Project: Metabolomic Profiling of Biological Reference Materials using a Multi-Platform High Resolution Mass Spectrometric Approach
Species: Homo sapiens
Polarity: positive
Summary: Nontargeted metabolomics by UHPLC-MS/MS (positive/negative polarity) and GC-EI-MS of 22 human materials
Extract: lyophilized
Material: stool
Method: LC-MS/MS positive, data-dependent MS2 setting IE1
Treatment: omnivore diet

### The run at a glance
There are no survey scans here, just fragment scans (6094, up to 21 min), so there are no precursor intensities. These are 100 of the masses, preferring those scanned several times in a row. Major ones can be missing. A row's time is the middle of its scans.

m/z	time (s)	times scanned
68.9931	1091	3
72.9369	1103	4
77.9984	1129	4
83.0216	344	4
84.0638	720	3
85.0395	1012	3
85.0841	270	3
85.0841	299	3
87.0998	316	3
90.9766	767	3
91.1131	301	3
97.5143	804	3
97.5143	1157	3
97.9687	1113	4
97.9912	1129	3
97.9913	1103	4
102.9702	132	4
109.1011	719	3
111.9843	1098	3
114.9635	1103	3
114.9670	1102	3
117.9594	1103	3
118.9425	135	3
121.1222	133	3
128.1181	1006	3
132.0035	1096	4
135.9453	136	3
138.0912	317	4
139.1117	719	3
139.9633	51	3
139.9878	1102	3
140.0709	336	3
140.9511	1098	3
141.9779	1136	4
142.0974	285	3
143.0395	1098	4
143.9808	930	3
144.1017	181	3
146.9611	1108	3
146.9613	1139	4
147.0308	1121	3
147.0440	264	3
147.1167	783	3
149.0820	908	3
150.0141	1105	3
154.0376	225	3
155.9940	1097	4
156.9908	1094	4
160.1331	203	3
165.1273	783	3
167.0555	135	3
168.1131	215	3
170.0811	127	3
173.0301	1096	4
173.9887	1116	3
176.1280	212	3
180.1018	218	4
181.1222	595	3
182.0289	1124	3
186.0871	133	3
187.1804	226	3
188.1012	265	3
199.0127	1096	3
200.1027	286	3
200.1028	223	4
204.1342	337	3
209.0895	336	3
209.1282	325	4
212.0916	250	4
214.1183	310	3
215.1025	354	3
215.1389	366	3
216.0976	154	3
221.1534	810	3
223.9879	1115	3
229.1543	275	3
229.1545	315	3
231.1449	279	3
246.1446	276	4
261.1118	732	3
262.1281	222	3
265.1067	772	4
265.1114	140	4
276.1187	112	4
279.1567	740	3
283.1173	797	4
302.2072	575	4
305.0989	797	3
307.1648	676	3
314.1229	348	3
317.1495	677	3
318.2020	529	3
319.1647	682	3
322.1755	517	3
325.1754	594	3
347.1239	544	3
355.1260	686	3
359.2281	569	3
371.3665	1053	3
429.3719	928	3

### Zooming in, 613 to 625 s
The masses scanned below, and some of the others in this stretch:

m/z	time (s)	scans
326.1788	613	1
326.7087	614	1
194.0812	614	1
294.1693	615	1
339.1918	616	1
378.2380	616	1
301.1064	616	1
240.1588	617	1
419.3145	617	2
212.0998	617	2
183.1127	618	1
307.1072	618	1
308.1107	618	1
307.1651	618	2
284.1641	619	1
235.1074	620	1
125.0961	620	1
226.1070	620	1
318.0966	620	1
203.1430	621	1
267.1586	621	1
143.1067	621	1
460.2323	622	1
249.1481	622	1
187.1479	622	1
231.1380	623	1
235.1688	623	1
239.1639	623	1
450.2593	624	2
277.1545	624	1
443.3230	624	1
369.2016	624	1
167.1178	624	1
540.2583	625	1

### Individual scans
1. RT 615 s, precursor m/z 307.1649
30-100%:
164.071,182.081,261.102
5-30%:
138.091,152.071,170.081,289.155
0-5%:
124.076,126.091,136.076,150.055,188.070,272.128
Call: Ion formula C16H23N2O4+; adduct and structure open.
Annotated peaks:
  289.155 C16H21N2O3+ loss of H2O
  182.081 C9H12NO3+
  170.081 C8H12NO3+
  164.071 C9H10NO2+
  152.071 C8H10NO2+
  138.091 C8H12NO+
  126.091 C7H12NO+

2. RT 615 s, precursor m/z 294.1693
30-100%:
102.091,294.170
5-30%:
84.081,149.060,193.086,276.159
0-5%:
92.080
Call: Ion formula C16H24NO4+; adduct and structure open.
Annotated peaks:
  294.170 precursor
  276.159 C16H22NO3+ loss of H2O
  193.086 C11H13O3+
  149.060 C9H9O2+
  102.091 C5H12NO+
  84.081 C5H10N+

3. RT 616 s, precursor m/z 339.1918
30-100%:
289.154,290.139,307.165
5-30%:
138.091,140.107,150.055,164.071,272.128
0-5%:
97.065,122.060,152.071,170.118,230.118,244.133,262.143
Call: Ion formula probably C17H27N2O5+.
Annotated peaks:
  307.165 C16H23N2O4+ loss of CH4O
  290.139 C16H20NO4+
  289.154 C16H21N2O3+
  272.128 C16H18NO3+
  244.133 C15H18NO2+
  164.071 C9H10NO2+
  150.055 C8H8NO2+
  140.107 C8H14NO+
  138.091 C8H12NO+
  97.065 C6H9O+

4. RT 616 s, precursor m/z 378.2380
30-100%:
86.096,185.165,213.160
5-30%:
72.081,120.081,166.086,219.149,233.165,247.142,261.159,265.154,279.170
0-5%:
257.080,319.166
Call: [M+H]+ of C20H31N3O4; a weak lead is Ile-Val-Phe, CCC(C)C(N)C(=O)NC(C(=O)NC(Cc1ccccc1)C(=O)O)C(C)C or something close to it. Likely class: Polypeptides.
Annotated peaks:
  279.170 C15H23N2O3+ loss of C5H9NO
  265.154 C14H21N2O3+
  261.159 C15H21N2O2+
  233.165 C14H21N2O+
  219.149 C13H19N2O+
  213.160 C11H21N2O2+
  185.165 C10H21N2O+
  166.086 C9H12NO2+
  120.081 C8H10N+
  86.096 C5H12N+
  72.081 C4H10N+
Chance of each structure for C20H31N3O4 [M+H]+:
  Ile-Val-Phe, CCC(C)C(N)C(=O)NC(C(=O)NC(Cc1ccccc1)C(=O)O)C(C)C (0.13)
  Leu-Val-Phe, CC(C)CC(N)C(=O)NC(C(=O)NC(Cc1ccccc1)C(=O)O)C(C)C (0.10)
  Val-Leu-Phe, CC(C)CC(NC(=O)C(N)C(C)C)C(=O)NC(Cc1ccccc1)C(=O)O (0.07)
  Val-Ile-Phe, CCC(C)C(NC(=O)C(N)C(C)C)C(=O)NC(Cc1ccccc1)C(=O)O (0.06)
  none of these (0.64)

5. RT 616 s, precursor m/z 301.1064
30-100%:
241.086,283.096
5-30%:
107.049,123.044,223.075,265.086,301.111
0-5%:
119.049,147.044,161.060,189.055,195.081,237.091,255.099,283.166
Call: Ion formula C17H17O5+; adduct and structure open.
Annotated peaks:
  301.111 precursor
  283.096 C17H15O4+ loss of H2O
  265.086 C17H13O3+ loss of 2 H2O
  241.086 C15H13O3+ loss of C2H4O2
  223.075 C15H11O2+ loss of C2H6O3
  189.055 C11H9O3+
  147.044 C9H7O2+
  123.044 C7H7O2+
  107.049 C7H7O+
Chance of each structure for C17H16O5 [M+H]+:
  O=C(O)C=Cc1ccc(O)c(O)c1CCc1ccc(O)cc1 (0.06)
  O=C1CC(c2ccc(O)c(O)c2)C(Cc2ccc(O)cc2)O1 (in silico) (0.04)
  none of these (0.90)

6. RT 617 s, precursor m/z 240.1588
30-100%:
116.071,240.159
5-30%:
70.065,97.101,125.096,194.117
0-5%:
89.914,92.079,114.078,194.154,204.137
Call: Ion formula C13H22NO3+; adduct and structure open. Likely class: Carboxylic acids and derivatives.
Annotated peaks:
  240.159 precursor
  194.154 C12H20NO+ loss of CH2O2
  194.117 C11H16NO2+ loss of C2H6O
  125.096 C8H13O+
  116.071 C5H10NO2+
  97.101 C7H13+
  70.065 C4H8N+

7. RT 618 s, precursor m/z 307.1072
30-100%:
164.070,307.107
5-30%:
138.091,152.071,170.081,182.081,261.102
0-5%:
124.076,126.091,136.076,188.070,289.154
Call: Ion formula C18H15N2O3+; adduct and structure open.
Annotated peaks:
  307.107 precursor
  261.102 C17H13N2O+ loss of CH2O2
  164.070 C9H10NO2+
  152.071 C8H10NO2+

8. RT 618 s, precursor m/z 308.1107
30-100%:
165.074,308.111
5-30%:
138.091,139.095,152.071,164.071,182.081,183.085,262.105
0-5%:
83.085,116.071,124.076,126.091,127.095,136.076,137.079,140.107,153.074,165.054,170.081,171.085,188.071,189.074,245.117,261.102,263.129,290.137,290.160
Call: Ion formula C18H15N2O3+; adduct and structure open. What was isolated is the M+1 isotope of that ion.

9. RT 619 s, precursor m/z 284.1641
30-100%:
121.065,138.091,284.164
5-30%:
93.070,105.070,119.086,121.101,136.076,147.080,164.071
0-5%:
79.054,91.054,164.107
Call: Level 3: C18H21NO2 | [M+H]+ | FA 10:4 amide of tyramine or isomer. Class: N-acyl amide.
Annotated peaks:
  284.164 precursor
  164.107 C10H14NO+
  164.071 C9H10NO2+
  147.080 C10H11O+
  138.091 C8H12NO+
  136.076 C8H10NO+
  121.101 C9H13+
  121.065 C8H9O+
  119.086 C9H11+
  105.070 C8H9+
  93.070 C7H9+
  91.054 C7H7+
  79.054 C6H7+

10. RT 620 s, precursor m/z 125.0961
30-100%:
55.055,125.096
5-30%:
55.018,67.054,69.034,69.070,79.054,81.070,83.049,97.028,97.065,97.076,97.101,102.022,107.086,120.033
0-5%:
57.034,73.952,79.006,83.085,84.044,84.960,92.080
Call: Ion formula C8H13O+; adduct and structure open.
Annotated peaks:
  125.096 precursor
  107.086 C8H11+ loss of H2O
  97.101 C7H13+ loss of CO
  97.065 C6H9O+ loss of C2H4
  83.085 C6H11+ loss of C2H2O
  83.049 C5H7O+ loss of C3H6
  81.070 C6H9+ loss of C2H4O
  79.054 C6H7+ loss of C2H6O
  69.070 C5H9+ loss of C3H4O
  69.034 C4H5O+ loss of C4H8
  67.054 C5H7+ loss of C3H6O
  57.034 C3H5O+ loss of C5H8
  55.055 C4H7+ loss of C4H6O
  55.018 C3H3O+ loss of C5H10

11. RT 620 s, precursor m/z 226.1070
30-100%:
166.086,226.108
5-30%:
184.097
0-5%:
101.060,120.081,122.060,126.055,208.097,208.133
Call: Ion formula C11H16NO4+; adduct and structure open.
Annotated peaks:
  226.108 precursor
  208.097 C11H14NO3+ loss of H2O
  184.097 C9H14NO3+ loss of C2H2O
  166.086 C9H12NO2+ loss of C2H4O2
  126.055 C6H8NO2+

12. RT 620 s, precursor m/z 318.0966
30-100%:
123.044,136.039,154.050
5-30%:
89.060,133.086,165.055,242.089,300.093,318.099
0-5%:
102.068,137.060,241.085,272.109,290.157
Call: Likely formula C16H15NO6 ([M+H]+, ion C16H16NO6+). Likely class: Benzene and substituted derivatives.
Annotated peaks:
  318.099 precursor
  165.055 C9H9O3+
  154.050 C7H8NO3+
  136.039 C7H6NO2+
  123.044 C7H7O2+
  89.060 C4H9O2+

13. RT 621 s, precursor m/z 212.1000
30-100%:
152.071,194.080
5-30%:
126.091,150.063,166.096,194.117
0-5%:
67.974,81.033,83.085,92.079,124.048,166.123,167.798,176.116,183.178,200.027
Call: No confident formula. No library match.

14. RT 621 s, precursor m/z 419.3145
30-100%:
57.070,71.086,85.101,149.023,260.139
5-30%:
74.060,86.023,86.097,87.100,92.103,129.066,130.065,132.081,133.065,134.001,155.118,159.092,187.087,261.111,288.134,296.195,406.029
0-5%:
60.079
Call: Likely formula C26H42O4 ([M+H]+, ion C26H43O4+). Likely class: Benzene and substituted derivatives.
Annotated peaks:
  149.023 C8H5O3+
  133.065 C9H9O+
  85.101 C6H13+
  71.086 C5H11+
  57.070 C4H9+
Chance of each structure for C26H42O4 [M+H]+:
  Maxacalcitol, C=C1C(=CC=C2CCCC3(C)C2CCC3C(C)OCCC(C)(C)O)CC(O)CC1O (0.39)
  Diisononyl phthalate, CC(C)CCCCCCOC(=O)c1ccccc1C(=O)OCCCCCCC(C)C (0.09)
  Octyl decyl phthalate, CCCCCCCCCCOC(=O)c1ccccc1C(=O)OCCCCCCCC (0.08)
  Dinonyl phthalate, CCCCCCCCCOC(=O)c1ccccc1C(=O)OCCCCCCCCC (0.04)
  bis(4,5-dimethylheptyl) benzene-1,2-dicarboxylate, CCC(C)C(C)CCCOC(=O)c1ccccc1C(=O)OCCCC(C)C(C)CC (0.03)
  none of these (0.37)

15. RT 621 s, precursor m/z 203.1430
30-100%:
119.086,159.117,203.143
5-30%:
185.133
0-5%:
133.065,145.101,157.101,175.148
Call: Ion formula C14H19O+; adduct and structure open. May be an in-source fragment.
Annotated peaks:
  203.143 precursor
  185.133 C14H17+ loss of H2O
  159.117 C12H15+ loss of C2H4O
  119.086 C9H11+ loss of C5H8O

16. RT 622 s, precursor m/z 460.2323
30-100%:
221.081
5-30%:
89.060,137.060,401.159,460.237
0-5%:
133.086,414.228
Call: Ion formula probably C25H34NO7+.
Annotated peaks:
  460.237 precursor
  401.159 C22H25O7+ loss of C3H9N
  221.081 C12H13O4+
  137.060 C8H9O2+
Chance of each structure for C25H34NO7 [M]+:
  COc1cc(CC(CO)Oc2ccc(C=CC(=O)OCC[N+](C)(C)C)cc2OC)ccc1O (in silico) (0.11)
  none of these (0.89)

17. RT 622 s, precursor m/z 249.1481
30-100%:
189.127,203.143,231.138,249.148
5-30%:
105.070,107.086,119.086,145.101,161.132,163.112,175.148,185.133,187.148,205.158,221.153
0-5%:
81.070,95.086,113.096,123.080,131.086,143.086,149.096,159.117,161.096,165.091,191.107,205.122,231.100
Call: Ion formula C15H21O3+; adduct and structure open. Likely class: Prenol lipids.
Annotated peaks:
  249.148 precursor
  231.138 C15H19O2+ loss of H2O
  221.153 C14H21O2+ loss of CO
  205.158 C14H21O+ loss of CO2
  203.143 C14H19O+ loss of CH2O2
  189.127 C13H17O+ loss of C2H4O2
  187.148 C14H19+ loss of CH2O3
  185.133 C14H17+ loss of CH2O2 + H2O
  175.148 C13H19+ loss of C2H2O3
  163.112 C11H15O+ loss of C4H6O2
  161.132 C12H17+ loss of C3H4O3
  145.101 C11H13+
  131.086 C10H11+
  119.086 C9H11+
  113.096 C7H13O+
  107.086 C8H11+
  105.070 C8H9+

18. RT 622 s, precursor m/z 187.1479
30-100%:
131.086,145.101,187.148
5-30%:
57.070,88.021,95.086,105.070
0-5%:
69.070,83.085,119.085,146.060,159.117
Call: Ion formula C14H19+; adduct and structure open.
Annotated peaks:
  187.148 precursor
  145.101 C11H13+ loss of C3H6
  131.086 C10H11+ loss of C4H8
  119.085 C9H11+ loss of C5H8
  105.070 C8H9+ loss of C6H10
  95.086 C7H11+ loss of C7H8
  83.085 C6H11+
  57.070 C4H9+

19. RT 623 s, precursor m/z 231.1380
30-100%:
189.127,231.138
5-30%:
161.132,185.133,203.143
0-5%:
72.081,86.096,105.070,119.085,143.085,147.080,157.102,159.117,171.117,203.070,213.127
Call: Ion formula C15H19O2+; adduct and structure open.
Annotated peaks:
  231.138 precursor
  213.127 C15H17O+ loss of H2O
  203.143 C14H19O+ loss of CO
  189.127 C13H17O+ loss of C2H2O
  185.133 C14H17+ loss of CH2O2
  171.117 C13H15+ loss of C2H4O2
  161.132 C12H17+ loss of C3H2O2
  157.102 C12H13+ loss of C3H6O2
  119.085 C9H11+

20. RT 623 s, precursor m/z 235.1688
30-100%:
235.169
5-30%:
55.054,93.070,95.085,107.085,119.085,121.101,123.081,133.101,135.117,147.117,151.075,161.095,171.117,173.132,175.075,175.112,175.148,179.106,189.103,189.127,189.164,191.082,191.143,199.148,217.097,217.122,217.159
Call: Ion formula C15H23O2+; adduct and structure open.
Annotated peaks:
  235.169 precursor
  217.159 C15H21O+ loss of H2O
  199.148 C15H19+ loss of 2 H2O
  191.143 C13H19O+ loss of C2H4O
  189.164 C14H21+ loss of CH2O2
  189.127 C13H17O+ loss of C2H6O
  179.106 C11H15O2+ loss of C4H8
  175.148 C13H19+ loss of C2H4O2
  175.112 C12H15O+ loss of C3H8O
  173.132 C13H17+ loss of C2H6O2
  171.117 C13H15+
  161.095 C11H13O+ loss of C4H10O
  151.075 C9H11O2+ loss of C6H12
  147.117 C11H15+ loss of C4H8O2
  135.117 C10H15+
  133.101 C10H13+
  123.081 C8H11O+
  121.101 C9H13+
  119.085 C9H11+
  107.085 C8H11+
  95.085 C7H11+
  93.070 C7H9+
  55.054 C4H7+

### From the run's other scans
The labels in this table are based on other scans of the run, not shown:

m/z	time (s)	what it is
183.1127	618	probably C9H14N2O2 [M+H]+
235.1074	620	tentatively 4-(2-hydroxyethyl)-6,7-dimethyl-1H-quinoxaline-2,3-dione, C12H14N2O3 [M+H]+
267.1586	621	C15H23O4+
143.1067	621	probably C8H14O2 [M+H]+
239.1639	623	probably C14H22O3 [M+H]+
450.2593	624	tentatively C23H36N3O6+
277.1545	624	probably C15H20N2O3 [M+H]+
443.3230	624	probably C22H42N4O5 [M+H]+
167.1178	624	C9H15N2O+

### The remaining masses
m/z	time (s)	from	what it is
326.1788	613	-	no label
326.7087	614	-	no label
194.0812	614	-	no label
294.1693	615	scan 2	C16H24NO4+
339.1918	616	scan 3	tentatively C17H27N2O5+
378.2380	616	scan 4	tentatively Ile-Val-Phe or an isomer, C20H31N3O4 [M+H]+
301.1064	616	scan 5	C17H17O5+
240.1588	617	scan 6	C13H22NO3+
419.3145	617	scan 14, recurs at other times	probably C26H42O4 [M+H]+ (perhaps background, or a peak's tail)
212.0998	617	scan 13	no label
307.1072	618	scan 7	C18H15N2O3+
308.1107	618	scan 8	perhaps an isotope peak of C18H15N2O3+
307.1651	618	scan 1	C16H23N2O4+
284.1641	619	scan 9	tentatively FA 10:4 amide of tyramine or an isomer, C18H21NO2 [M+H]+
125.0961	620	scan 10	C8H13O+
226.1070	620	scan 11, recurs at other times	C11H16NO4+ (perhaps background, or a peak's tail)
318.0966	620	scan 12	probably C16H15NO6 [M+H]+
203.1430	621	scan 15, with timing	probably [M+H-2H2O]+ of the molecule that gives 239.1639 (C14H22O3)
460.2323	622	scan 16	tentatively C25H34NO7+
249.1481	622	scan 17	C15H21O3+
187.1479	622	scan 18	C14H19+
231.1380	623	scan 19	C15H19O2+
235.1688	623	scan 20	C15H23O2+
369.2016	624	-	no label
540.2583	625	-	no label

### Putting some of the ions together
- At 623 s, 2 masses probably come from one molecule, C14H22O3: 239.1639 [M+H]+ and 203.1430 [M+H-2H2O]+.